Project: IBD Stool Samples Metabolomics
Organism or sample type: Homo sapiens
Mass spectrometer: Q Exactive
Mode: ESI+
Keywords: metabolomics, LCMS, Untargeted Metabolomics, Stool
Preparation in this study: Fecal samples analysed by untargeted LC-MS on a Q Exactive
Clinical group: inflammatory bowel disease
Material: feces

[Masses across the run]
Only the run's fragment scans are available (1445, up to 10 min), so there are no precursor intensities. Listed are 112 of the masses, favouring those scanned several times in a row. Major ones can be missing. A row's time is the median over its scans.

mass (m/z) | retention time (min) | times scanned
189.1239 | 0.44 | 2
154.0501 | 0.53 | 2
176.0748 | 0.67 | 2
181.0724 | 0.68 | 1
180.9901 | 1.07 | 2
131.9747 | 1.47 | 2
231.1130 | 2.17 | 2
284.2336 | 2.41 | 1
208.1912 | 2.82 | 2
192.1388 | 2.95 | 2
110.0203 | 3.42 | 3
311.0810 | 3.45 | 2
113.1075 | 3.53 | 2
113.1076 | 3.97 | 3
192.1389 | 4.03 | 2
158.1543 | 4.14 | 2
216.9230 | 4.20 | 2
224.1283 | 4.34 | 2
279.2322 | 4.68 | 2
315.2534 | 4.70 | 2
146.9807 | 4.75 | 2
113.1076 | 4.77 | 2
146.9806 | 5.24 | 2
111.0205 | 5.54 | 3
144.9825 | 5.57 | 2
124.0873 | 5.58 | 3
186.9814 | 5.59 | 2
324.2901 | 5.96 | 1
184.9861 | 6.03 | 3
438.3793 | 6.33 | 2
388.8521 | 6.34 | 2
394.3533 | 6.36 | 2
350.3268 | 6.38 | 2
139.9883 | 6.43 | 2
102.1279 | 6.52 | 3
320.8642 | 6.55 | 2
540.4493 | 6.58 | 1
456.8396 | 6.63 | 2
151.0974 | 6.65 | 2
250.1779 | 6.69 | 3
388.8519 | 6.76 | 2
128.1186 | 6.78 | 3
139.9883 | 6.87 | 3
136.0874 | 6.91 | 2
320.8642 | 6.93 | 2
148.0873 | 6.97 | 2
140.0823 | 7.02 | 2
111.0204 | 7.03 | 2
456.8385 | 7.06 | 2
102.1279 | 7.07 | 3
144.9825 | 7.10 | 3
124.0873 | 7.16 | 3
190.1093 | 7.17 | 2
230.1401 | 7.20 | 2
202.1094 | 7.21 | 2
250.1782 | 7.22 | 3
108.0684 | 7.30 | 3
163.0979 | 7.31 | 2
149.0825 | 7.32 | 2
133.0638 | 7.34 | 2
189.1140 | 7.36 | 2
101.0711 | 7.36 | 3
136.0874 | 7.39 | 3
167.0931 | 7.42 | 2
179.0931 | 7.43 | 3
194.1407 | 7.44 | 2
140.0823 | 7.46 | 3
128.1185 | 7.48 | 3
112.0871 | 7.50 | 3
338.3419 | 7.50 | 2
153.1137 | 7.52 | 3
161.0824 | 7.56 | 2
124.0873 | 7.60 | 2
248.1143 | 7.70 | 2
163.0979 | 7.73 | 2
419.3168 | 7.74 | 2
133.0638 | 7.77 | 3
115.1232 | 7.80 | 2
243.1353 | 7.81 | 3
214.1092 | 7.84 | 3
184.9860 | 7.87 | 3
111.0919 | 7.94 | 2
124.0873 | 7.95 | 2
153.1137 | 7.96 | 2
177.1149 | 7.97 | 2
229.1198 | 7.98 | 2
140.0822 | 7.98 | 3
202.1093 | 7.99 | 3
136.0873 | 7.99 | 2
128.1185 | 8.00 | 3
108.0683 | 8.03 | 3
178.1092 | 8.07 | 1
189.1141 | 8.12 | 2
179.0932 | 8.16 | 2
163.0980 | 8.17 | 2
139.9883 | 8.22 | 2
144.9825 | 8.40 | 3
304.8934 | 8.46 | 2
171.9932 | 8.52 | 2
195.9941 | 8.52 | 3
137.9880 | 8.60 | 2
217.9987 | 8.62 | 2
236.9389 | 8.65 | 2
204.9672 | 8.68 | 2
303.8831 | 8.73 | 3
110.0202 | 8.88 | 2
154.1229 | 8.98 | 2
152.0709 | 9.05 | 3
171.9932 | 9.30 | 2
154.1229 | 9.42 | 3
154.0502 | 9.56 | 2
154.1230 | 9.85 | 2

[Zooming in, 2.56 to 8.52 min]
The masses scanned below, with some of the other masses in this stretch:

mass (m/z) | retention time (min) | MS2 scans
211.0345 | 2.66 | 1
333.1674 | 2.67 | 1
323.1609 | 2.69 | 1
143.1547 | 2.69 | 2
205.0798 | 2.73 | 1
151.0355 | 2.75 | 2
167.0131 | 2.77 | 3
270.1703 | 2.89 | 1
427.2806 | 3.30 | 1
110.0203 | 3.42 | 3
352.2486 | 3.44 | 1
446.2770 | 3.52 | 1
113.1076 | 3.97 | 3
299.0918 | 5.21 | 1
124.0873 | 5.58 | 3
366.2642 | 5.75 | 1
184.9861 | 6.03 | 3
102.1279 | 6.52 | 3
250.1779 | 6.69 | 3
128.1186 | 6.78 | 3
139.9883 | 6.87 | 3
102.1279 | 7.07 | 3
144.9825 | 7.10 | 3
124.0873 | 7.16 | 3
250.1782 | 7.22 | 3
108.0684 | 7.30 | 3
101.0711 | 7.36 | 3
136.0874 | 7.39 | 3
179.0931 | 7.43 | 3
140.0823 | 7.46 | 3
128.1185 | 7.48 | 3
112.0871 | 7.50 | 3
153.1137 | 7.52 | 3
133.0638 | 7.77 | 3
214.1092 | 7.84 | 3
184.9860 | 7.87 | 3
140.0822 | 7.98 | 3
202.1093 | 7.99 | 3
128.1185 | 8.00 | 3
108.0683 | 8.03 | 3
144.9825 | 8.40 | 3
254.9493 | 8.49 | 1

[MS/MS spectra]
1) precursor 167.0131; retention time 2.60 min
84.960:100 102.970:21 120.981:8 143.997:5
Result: Reads as inorganic or metal-containing ion.

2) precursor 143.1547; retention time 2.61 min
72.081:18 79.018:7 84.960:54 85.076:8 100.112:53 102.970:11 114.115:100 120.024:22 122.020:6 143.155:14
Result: Likely formula C8H18N2 ([M+H]+, ion C8H19N2+).
Peak formulas, by exact mass:
  72.081 C4H10N+ (loss of C4H9N)
  85.076 C4H9N2+ (loss of C4H10)
  100.112 C6H14N+ (loss of C2H5N)
  143.155 precursor

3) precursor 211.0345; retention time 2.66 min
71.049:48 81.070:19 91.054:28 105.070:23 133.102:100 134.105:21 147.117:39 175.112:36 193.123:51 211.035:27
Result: No annotation.

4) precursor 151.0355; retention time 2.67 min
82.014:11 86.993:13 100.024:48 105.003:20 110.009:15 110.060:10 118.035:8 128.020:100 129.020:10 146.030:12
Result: Probably not a sample metabolite as such: magnesium adduct ion, MgC5H7N2O2+.

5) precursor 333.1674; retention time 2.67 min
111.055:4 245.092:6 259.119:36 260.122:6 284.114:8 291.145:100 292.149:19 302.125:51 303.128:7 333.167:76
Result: Best ion formula, uncertain: C15H21N6O3+.
Peak formulas, by exact mass:
  111.055 C5H7N2O+
  245.092 C13H13N2O3+ (loss of C2H8N4)
  259.119 C13H15N4O2+ (loss of C2H6N2O)
  284.114 C14H14N5O2+
  291.145 C14H19N4O3+ (loss of CH2N2)
  302.125 C14H16N5O3+ (loss of CH5N)
  333.167 precursor

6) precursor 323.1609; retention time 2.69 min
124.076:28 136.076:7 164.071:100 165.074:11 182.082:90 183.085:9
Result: Best ion formula, uncertain: C16H23N2O5+.
Peak formulas, by exact mass:
  124.076 C7H10NO+
  136.076 C8H10NO+
  164.071 C9H10NO2+
  182.082 C9H12NO3+

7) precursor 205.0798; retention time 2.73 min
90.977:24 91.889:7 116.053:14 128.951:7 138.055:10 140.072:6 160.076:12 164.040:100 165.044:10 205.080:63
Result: Best ion formula, uncertain: C11H13N2S+. This scan alone may not settle the call.
Peak formulas, by exact mass:
  116.053 C5H10NS+ (loss of C6H3N)
  164.040 C8H8N2S+•
  205.080 precursor

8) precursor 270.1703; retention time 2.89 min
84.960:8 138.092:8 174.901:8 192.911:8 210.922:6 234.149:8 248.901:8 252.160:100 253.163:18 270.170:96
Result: Best ion formula, uncertain: C14H24NO4+. This scan alone may not settle the call.
Peak formulas, by exact mass:
  138.092 C8H12NO+
  234.149 C14H20NO2+ (loss of 2 H2O)
  252.160 C14H22NO3+ (loss of H2O)
  270.170 precursor

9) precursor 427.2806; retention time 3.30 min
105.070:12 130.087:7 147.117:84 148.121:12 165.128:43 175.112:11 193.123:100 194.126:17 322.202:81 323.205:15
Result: Likely formula C22H35NO6 ([M+NH4]+, ion C22H39N2O6+).
Peak formulas, by exact mass:
  105.070 C8H9+
  130.087 C6H12NO2+
  147.117 C11H15+
  165.128 C11H17O+
  175.112 C12H15O+
  193.123 C12H17O2+
  322.202 C18H28NO4+

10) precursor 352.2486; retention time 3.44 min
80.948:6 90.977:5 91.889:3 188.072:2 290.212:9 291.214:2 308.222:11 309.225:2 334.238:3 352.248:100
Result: Composition C20H34NO4+; not identified further.

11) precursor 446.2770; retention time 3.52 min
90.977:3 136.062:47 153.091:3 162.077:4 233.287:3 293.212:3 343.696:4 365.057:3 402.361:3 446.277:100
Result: By mass alone: 162.077 C7H8N5+, 136.062 C5H6N5+. Formula candidates: C23H36N5O4+, score 0.10.

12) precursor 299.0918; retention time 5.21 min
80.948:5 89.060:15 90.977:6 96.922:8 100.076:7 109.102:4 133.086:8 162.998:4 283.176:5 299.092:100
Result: By mass alone: 133.086 C6H13O3+, 100.076 C5H10NO+, 89.060 C4H9O2+.

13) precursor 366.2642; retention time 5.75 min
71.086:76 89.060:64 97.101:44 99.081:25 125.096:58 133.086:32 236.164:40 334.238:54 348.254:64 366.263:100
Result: Likely formula C21H35NO4 ([M+H]+, ion C21H36NO4+).
Peak formulas, by exact mass:
  71.086 C5H11+
  97.101 C7H13+
  99.081 C6H11O+
  125.096 C8H13O+
  236.164 C14H22NO2+
  334.238 C20H32NO3+ (loss of CH4O)
  348.254 C21H34NO3+ (loss of H2O)
  366.263 precursor

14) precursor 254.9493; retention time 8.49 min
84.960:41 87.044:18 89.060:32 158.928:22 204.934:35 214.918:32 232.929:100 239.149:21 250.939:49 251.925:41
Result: Reads as inorganic or metal-containing ion.

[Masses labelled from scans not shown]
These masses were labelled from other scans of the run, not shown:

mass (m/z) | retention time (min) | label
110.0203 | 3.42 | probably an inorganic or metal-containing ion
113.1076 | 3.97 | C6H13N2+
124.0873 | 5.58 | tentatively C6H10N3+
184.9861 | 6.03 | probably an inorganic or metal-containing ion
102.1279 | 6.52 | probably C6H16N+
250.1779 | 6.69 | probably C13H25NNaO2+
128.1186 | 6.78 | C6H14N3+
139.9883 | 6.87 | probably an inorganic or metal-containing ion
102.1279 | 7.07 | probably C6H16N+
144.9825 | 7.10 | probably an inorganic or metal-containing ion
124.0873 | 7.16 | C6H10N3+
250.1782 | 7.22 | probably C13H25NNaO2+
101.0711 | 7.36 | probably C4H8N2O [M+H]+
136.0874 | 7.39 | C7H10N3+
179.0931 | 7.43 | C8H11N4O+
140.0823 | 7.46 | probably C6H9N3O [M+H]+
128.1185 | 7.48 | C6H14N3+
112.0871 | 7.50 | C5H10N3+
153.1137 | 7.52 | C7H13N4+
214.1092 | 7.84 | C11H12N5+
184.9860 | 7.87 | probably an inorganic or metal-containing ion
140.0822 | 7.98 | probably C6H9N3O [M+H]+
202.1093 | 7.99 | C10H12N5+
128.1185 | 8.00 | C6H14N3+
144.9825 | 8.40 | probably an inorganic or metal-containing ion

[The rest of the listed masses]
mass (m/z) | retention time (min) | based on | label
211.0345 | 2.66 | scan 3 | unassigned
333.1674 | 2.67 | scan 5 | tentatively C15H21N6O3+
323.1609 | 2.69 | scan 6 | tentatively C16H23N2O5+
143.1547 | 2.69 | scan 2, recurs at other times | probably C8H18N2 [M+H]+ (perhaps background, or a peak's tail)
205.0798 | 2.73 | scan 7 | tentatively C11H13N2S+
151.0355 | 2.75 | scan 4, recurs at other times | probably a magnesium adduct ion (perhaps background, or a peak's tail)
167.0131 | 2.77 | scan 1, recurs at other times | probably an inorganic or metal-containing ion (perhaps background, or a peak's tail)
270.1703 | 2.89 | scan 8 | tentatively C14H24NO4+
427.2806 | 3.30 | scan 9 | probably C22H35NO6 [M+NH4]+
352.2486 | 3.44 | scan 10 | probably C20H34NO4+
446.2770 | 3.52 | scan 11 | unassigned
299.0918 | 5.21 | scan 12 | unassigned
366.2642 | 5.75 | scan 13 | probably C21H35NO4 [M+H]+
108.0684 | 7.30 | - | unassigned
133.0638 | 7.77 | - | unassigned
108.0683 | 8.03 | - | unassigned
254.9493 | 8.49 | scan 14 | probably an inorganic or metal-containing ion